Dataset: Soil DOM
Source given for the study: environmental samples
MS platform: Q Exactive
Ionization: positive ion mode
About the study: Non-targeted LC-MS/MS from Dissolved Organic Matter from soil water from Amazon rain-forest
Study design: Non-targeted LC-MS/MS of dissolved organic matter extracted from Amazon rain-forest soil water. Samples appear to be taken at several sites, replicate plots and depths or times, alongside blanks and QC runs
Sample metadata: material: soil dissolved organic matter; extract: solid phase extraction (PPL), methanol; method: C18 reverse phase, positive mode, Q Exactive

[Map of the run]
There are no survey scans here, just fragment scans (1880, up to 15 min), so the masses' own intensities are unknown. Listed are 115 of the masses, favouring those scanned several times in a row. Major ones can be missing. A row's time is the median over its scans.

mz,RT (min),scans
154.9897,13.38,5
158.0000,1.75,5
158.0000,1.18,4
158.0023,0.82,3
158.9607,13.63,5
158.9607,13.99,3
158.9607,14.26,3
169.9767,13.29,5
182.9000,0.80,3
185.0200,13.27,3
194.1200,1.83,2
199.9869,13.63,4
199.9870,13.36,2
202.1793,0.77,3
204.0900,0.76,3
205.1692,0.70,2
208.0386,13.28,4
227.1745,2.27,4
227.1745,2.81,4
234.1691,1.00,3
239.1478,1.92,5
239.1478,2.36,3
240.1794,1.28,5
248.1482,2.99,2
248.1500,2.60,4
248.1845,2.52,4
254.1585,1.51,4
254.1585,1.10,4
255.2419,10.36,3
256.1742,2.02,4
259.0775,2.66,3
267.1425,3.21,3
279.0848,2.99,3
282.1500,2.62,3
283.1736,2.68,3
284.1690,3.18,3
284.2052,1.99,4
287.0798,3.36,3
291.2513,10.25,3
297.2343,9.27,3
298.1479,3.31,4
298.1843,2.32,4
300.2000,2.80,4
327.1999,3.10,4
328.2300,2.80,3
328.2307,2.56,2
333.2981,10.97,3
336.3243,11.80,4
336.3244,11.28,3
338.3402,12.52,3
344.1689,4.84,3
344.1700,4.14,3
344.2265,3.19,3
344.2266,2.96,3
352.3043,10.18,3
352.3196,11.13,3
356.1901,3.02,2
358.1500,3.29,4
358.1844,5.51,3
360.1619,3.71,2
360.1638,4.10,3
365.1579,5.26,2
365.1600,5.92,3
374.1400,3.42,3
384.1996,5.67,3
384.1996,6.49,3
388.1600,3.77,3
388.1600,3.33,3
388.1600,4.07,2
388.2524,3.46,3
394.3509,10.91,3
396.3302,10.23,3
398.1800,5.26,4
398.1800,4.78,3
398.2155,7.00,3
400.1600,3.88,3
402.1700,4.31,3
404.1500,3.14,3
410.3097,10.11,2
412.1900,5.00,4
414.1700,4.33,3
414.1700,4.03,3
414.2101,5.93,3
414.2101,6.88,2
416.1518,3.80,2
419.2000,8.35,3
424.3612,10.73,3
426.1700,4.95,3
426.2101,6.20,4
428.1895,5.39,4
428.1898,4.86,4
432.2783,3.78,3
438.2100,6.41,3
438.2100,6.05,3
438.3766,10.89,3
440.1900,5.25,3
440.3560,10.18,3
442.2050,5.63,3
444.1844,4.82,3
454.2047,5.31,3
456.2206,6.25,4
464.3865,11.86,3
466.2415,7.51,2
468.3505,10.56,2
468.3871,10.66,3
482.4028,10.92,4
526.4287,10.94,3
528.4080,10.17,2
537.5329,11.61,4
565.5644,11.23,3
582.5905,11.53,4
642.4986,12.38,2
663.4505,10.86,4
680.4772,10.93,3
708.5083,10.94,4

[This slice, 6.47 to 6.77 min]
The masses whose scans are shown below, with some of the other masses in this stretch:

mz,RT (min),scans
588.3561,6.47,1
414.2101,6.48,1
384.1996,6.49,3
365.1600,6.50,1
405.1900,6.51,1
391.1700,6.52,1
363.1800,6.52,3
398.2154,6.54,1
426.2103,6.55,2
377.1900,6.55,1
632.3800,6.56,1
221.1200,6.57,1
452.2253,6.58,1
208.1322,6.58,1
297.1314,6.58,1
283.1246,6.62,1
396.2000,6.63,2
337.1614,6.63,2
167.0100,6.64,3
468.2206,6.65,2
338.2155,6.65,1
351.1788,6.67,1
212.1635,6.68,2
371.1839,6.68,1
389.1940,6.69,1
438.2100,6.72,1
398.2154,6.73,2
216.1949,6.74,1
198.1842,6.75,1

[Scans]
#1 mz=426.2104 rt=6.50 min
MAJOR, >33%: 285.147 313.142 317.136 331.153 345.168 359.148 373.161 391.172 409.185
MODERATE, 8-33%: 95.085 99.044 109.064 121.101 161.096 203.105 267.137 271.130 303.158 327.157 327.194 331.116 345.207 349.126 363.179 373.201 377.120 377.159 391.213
Ion C21H32NO8+, likely [M+NH4]+ of C21H28O8; structure open.
Fragment ions:
  95.085: C7H11+
  99.044: C5H7O2+
  109.064: C7H9O+
  121.101: C9H13+
  161.096: C11H13O+
  203.105: C13H15O2+
  267.137: C18H19O2+
  285.147: C18H21O3+
  303.158: C18H23O4+
  313.142: C19H21O4+
  317.136: C18H21O5+
  327.157: C20H23O4+
  331.116: C18H19O6+
  331.153: C19H23O5+
  345.168: C20H25O5+
  349.126: C18H21O7+
  359.148: C20H23O6+
  363.179: C20H27O6+ (loss of CH5NO2)
  377.159: C20H25O7+
  409.185: C21H29O8+ (loss of NH3)

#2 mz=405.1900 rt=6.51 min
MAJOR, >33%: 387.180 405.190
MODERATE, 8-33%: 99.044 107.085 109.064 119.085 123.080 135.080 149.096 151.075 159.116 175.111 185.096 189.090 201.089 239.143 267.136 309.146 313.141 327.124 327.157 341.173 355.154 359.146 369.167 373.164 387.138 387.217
Best ion formula, uncertain: C22H29O7+. This scan alone may not settle the call.
Fragment ions:
  99.044: C5H7O2+
  107.085: C8H11+
  109.064: C7H9O+
  119.085: C9H11+
  123.080: C8H11O+
  135.080: C9H11O+
  149.096: C10H13O+
  151.075: C9H11O2+
  159.116: C12H15+
  175.111: C12H15O+
  185.096: C13H13O+
  189.090: C12H13O2+
  201.089: C13H13O2+
  239.143: C17H19O+
  267.136: C18H19O2+
  309.146: C20H21O3+
  313.141: C19H21O4+ (loss of C3H8O3)
  327.157: C20H23O4+ (loss of C2H6O3)
  341.173: C21H25O4+ (loss of CH2O2 + H2O)
  369.167: C22H25O5+ (loss of 2 H2O)
  373.164: C21H25O6+ (loss of CH4O)
  405.190: C22H29O7+ (precursor)

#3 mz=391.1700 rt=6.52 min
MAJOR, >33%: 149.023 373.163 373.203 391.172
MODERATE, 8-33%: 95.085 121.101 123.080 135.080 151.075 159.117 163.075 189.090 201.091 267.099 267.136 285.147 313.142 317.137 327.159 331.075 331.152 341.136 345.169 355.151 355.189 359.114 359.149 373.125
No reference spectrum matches. No formula scored well. By mass alone: 159.117 C12H15+, 151.075 C9H11O2+, 135.080 C9H11O+, 123.080 C8H11O+, 121.101 C9H13+, 95.085 C7H11+.

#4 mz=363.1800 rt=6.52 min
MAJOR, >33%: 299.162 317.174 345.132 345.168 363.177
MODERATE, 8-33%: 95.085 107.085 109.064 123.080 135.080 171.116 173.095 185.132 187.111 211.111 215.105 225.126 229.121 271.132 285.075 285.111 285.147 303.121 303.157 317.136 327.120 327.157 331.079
Ion C20H27O6+, likely [M+H]+ of C20H26O6; structure open. This scan alone may not settle the call.
Fragment ions:
  95.085: C7H11+
  107.085: C8H11+
  109.064: C7H9O+
  123.080: C8H11O+
  135.080: C9H11O+
  171.116: C13H15+
  173.095: C12H13O+
  185.132: C14H17+
  187.111: C13H15O+
  211.111: C15H15O+
  215.105: C14H15O2+
  225.126: C16H17O+
  229.121: C15H17O2+
  271.132: C17H19O3+ (loss of C3H8O3)
  285.111: C17H17O4+
  285.147: C18H21O3+ (loss of C2H6O3)
  299.162: C19H23O3+ (loss of CH2O2 + H2O)
  303.121: C17H19O5+ (loss of C3H8O)
  303.157: C18H23O4+ (loss of C2H4O2)
  317.136: C18H21O5+ (loss of C2H6O)
  317.174: C19H25O4+ (loss of CH2O2)
  327.157: C20H23O4+ (loss of 2 H2O)
  345.168: C20H25O5+ (loss of H2O)
  363.177: C20H27O6+ (precursor)

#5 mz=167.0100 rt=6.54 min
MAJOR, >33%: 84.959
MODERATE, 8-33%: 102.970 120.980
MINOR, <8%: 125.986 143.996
Probably not a sample metabolite as such: calcium adduct ion, CaC3H8N2O2Na+.

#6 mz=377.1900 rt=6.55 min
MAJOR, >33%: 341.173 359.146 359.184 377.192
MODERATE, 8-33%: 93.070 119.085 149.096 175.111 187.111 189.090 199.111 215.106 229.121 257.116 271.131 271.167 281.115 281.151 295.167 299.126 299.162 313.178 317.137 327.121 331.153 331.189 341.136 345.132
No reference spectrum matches. No formula scored well. By mass alone: 149.096 C10H13O+, 119.085 C9H11+, 93.070 C7H9+.

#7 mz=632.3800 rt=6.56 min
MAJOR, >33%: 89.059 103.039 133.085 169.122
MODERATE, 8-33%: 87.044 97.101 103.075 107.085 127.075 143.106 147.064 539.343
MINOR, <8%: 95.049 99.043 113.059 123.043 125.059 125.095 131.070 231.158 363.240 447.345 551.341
Ion C28H58NO14+, likely [M+NH4]+ of C28H54O14; structure open. Class: Carboxylic acids and derivatives.
Fragment ions:
  87.044: C4H7O2+
  89.059: C4H9O2+
  97.101: C7H13+
  99.043: C5H7O2+
  103.039: C4H7O3+
  103.075: C5H11O2+
  107.085: C8H11+
  113.059: C6H9O2+
  127.075: C7H11O2+
  131.070: C6H11O3+
  133.085: C6H13O3+
  143.106: C8H15O2+
  147.064: C6H11O4+
  169.122: C10H17O2+
  551.341: C27H51O11+

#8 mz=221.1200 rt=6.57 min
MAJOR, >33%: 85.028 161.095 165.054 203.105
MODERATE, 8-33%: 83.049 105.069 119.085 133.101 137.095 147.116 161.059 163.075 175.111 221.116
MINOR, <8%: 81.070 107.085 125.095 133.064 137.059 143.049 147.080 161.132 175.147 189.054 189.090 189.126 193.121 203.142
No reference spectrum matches. No formula scored well.

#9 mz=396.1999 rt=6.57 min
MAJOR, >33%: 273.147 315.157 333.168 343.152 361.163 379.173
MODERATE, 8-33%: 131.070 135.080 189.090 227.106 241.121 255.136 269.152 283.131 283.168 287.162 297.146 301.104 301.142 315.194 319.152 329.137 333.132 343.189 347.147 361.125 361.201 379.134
Ion C20H30NO7+, likely [M+NH4]+ of C20H26O7; structure open.
Fragment ions:
  131.070: C6H11O3+
  135.080: C9H11O+
  189.090: C12H13O2+
  255.136: C17H19O2+
  269.152: C18H21O2+
  273.147: C17H21O3+
  283.131: C18H19O3+
  283.168: C19H23O2+
  287.162: C18H23O3+
  301.142: C18H21O4+
  315.157: C19H23O4+
  319.152: C18H23O5+ (loss of C2H7NO2)
  329.137: C19H21O5+
  333.132: C18H21O6+
  333.168: C19H25O5+ (loss of CH5NO2)
  343.152: C20H23O5+ (loss of 2 H2O + NH3)
  347.147: C19H23O6+
  361.163: C20H25O6+ (loss of H2O + NH3)
  379.173: C20H27O7+ (loss of NH3)

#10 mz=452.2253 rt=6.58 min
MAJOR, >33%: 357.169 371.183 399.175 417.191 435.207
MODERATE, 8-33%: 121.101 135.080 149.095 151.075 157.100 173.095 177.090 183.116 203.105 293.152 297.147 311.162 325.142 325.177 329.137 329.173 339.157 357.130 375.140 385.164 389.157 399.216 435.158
Ion C23H34NO8+, likely [M+NH4]+ of C23H30O8; structure open.
Fragment ions:
  121.101: C9H13+
  135.080: C9H11O+
  149.095: C10H13O+
  151.075: C9H11O2+
  157.100: C12H13+
  173.095: C12H13O+
  177.090: C11H13O2+
  183.116: C14H15+
  203.105: C13H15O2+
  293.152: C20H21O2+
  311.162: C20H23O3+
  325.142: C20H21O4+
  329.173: C20H25O4+
  339.157: C21H23O4+
  357.169: C21H25O5+
  371.183: C22H27O5+
  385.164: C22H25O6+
  389.157: C21H25O7+

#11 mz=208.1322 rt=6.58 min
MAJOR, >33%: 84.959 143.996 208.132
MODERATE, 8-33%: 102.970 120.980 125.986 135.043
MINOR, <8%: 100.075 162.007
Best ion formula, uncertain: C12H18NO2+. The call may need more than this one scan. Some main peaks are unassigned, so the spectrum may be mixed.

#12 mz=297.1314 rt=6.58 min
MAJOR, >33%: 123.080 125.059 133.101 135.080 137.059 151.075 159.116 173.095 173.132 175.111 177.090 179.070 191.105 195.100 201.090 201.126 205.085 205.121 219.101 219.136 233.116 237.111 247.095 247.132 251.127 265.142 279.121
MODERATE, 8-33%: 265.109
Ion C15H21O6+, likely [M+H]+ of C15H20O6; structure open.
Fragment ions:
  123.080: C8H11O+
  125.059: C7H9O2+
  133.101: C10H13+
  135.080: C9H11O+
  137.059: C8H9O2+
  151.075: C9H11O2+
  159.116: C12H15+
  173.095: C12H13O+
  173.132: C13H17+
  175.111: C12H15O+
  177.090: C11H13O2+
  179.070: C10H11O3+
  191.105: C12H15O2+
  195.100: C11H15O3+
  201.090: C13H13O2+
  201.126: C14H17O+ (loss of CH4O5)
  205.085: C12H13O3+ (loss of C3H8O3)
  205.121: C13H17O2+ (loss of C2H4O4)
  219.101: C13H15O3+ (loss of C2H6O3)
  219.136: C14H19O2+ (loss of CH2O4)
  233.116: C14H17O3+ (loss of CH2O2 + H2O)
  237.111: C13H17O4+ (loss of C2H4O2)
  247.095: C14H15O4+
  251.127: C14H19O4+ (loss of CH2O2)
  279.121: C15H19O5+ (loss of H2O)

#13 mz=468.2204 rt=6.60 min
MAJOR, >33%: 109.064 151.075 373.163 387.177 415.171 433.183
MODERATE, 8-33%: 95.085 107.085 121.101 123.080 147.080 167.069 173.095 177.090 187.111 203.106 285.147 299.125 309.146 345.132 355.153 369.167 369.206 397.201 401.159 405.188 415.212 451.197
Ion C23H34NO9+, likely [M+NH4]+ of C23H30O9; structure open.
Fragment ions:
  95.085: C7H11+
  107.085: C8H11+
  109.064: C7H9O+
  121.101: C9H13+
  123.080: C8H11O+
  147.080: C10H11O+
  151.075: C9H11O2+
  167.069: C9H11O3+
  173.095: C12H13O+
  177.090: C11H13O2+
  187.111: C13H15O+
  203.106: C13H15O2+
  285.147: C18H21O3+
  355.153: C21H23O5+
  369.167: C22H25O5+
  373.163: C21H25O6+
  387.177: C22H27O6+
  401.159: C22H25O7+
  405.188: C22H29O7+ (loss of CH5NO2)
  433.183: C23H29O8+ (loss of H2O + NH3)

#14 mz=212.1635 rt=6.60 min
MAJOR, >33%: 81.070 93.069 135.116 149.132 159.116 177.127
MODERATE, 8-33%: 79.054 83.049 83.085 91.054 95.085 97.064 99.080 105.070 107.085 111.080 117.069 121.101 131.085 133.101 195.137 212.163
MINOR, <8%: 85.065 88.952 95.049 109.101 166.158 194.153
Ion formula C12H22NO2+; adduct and structure open.
Fragment ions:
  79.054: C6H7+
  81.070: C6H9+
  83.049: C5H7O+
  83.085: C6H11+
  85.065: C5H9O+
  91.054: C7H7+
  93.069: C7H9+
  95.049: C6H7O+
  95.085: C7H11+
  97.064: C6H9O+
  99.080: C6H11O+
  105.070: C8H9+
  107.085: C8H11+
  109.101: C8H13+
  111.080: C7H11O+
  117.069: C9H9+
  121.101: C9H13+ (loss of C3H9NO2)
  131.085: C10H11+
  133.101: C10H13+
  135.116: C10H15+ (loss of C2H7NO2)
  149.132: C11H17+ (loss of CH5NO2)
  159.116: C12H15+ (loss of 2 H2O + NH3)
  166.158: C11H20N+ (loss of CH2O2)
  177.127: C12H17O+ (loss of H2O + NH3)
  194.153: C12H20NO+ (loss of H2O)
  195.137: C12H19O2+ (loss of NH3)
  212.163: C12H22NO2+ (precursor)

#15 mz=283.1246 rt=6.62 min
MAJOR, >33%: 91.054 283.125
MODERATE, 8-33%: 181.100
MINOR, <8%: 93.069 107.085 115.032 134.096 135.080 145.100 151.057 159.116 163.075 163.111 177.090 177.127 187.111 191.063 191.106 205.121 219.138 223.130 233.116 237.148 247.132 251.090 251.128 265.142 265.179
Ion formula C17H19N2S+; adduct and structure open. Class: Benzene and substituted derivatives.
Fragment ions:
  91.054: C7H7+
  115.032: C4H7N2S+
  134.096: C9H12N+
  145.100: C11H13+
  151.057: C9H11S+
  159.116: C12H15+
  181.100: C14H13+
  191.063: C10H11N2S+ (loss of C7H8)
  283.125: C17H19N2S+ (precursor)

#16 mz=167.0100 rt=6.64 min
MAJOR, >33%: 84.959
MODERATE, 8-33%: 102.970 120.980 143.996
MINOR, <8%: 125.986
Probably not a sample metabolite as such: calcium adduct ion, CaC3H8N2O2Na+.

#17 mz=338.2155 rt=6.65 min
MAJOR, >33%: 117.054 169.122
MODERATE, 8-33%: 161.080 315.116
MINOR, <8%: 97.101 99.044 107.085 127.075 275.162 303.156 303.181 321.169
Ion C15H32NO7+, likely [M+NH4]+ of C15H28O7; structure open.
Fragment ions:
  99.044: C5H7O2+
  107.085: C8H11+
  117.054: C5H9O3+
  127.075: C7H11O2+
  161.080: C7H13O4+
  169.122: C10H17O2+

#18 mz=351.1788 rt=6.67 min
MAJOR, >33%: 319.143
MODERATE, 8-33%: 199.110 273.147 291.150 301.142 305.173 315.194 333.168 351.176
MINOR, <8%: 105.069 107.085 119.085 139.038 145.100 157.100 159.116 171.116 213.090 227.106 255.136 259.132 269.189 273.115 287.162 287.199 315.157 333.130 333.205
Best ion formula, uncertain: C19H27O6+. Some main peaks are unassigned, so the spectrum may be mixed.

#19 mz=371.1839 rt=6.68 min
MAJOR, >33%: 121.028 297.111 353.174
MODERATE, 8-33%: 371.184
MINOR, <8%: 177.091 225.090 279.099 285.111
Ion formula C22H27O5+; adduct and structure open.
Fragment ions:
  121.028: C7H5O2+
  297.111: C18H17O4+ (loss of C4H10O)
  353.174: C22H25O4+ (loss of H2O)
  371.184: C22H27O5+ (precursor)

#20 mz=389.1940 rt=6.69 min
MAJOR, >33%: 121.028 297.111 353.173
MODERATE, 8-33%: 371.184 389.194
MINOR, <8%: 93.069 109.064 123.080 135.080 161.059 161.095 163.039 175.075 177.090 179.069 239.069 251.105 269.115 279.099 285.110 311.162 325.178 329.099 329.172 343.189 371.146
Ion formula C22H29O6+; adduct and structure open.
Fragment ions:
  93.069: C7H9+
  121.028: C7H5O2+
  175.075: C11H11O2+
  311.162: C20H23O3+ (loss of C2H6O3)
  325.178: C21H25O3+ (loss of CH2O2 + H2O)
  329.172: C20H25O4+ (loss of C2H4O2)
  353.173: C22H25O4+ (loss of 2 H2O)
  371.184: C22H27O5+ (loss of H2O)
  389.194: C22H29O6+ (precursor)

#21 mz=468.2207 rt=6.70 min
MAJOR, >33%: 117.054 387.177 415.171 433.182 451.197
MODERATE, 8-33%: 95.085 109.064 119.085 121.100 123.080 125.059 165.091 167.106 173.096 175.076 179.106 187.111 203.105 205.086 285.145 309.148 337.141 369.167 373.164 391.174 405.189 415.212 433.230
Best ion formula, uncertain: C23H34NO9+.
Fragment ions:
  95.085: C7H11+
  109.064: C7H9O+
  117.054: C5H9O3+
  119.085: C9H11+
  121.100: C9H13+
  123.080: C8H11O+
  125.059: C7H9O2+
  165.091: C10H13O2+
  167.106: C10H15O2+
  173.096: C12H13O+
  179.106: C11H15O2+
  187.111: C13H15O+
  203.105: C13H15O2+
  205.086: C12H13O3+
  309.148: C20H21O3+
  369.167: C22H25O5+
  373.164: C21H25O6+
  391.174: C21H27O7+ (loss of C2H7NO2)
  405.189: C22H29O7+ (loss of CH5NO2)

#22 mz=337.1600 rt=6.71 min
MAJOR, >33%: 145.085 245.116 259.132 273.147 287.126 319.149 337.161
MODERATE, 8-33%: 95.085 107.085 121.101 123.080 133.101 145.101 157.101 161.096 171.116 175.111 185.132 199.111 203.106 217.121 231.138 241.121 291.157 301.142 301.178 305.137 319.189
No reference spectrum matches. Candidate ion formulas, none certain: C16H26NaO6+ 0.10. Precursor loses H2O to 319.149. By mass alone: 171.116 C13H15+, 157.101 C12H13+, 145.101 C11H13+, 145.085 C7H13O3+, 133.101 C10H13+, 123.080 C8H11O+, 121.101 C9H13+, 107.085 C8H11+, 95.085 C7H11+.

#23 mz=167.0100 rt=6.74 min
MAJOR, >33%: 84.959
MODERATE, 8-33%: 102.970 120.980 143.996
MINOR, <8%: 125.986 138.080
Probably not a sample metabolite as such: calcium adduct ion, CaC3H8N2O2Na+.

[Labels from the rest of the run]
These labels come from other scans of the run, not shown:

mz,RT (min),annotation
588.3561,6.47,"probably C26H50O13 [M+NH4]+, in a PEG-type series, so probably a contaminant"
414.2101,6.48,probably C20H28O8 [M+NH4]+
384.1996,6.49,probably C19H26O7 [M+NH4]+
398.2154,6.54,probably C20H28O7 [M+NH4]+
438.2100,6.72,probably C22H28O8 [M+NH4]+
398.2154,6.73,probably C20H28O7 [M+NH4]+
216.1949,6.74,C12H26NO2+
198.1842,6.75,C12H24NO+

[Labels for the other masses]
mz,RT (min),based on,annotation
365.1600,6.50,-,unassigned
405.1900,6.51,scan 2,tentatively C22H29O7+
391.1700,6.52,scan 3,unassigned
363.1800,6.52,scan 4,probably C20H26O6 [M+H]+
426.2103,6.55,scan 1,probably C21H28O8 [M+NH4]+
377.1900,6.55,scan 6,unassigned
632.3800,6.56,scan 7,"probably C28H54O14 [M+NH4]+, in a PEG-type series, so probably a contaminant"
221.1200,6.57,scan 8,unassigned
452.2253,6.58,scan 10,probably C23H30O8 [M+NH4]+
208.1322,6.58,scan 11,tentatively C12H18NO2+ (the spectrum may be mixed)
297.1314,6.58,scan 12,probably C15H20O6 [M+H]+
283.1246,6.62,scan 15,C17H19N2S+
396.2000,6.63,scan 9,probably C20H26O7 [M+NH4]+
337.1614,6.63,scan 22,unassigned
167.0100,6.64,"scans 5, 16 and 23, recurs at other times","probably a calcium adduct ion (perhaps background, or a peak's tail)"
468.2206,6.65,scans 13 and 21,probably C23H30O9 [M+NH4]+
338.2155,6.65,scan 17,probably C15H28O7 [M+NH4]+
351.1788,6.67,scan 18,tentatively C19H27O6+ (the spectrum may be mixed)
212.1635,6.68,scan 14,C12H22NO2+
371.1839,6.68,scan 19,C22H27O5+
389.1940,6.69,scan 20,C22H29O6+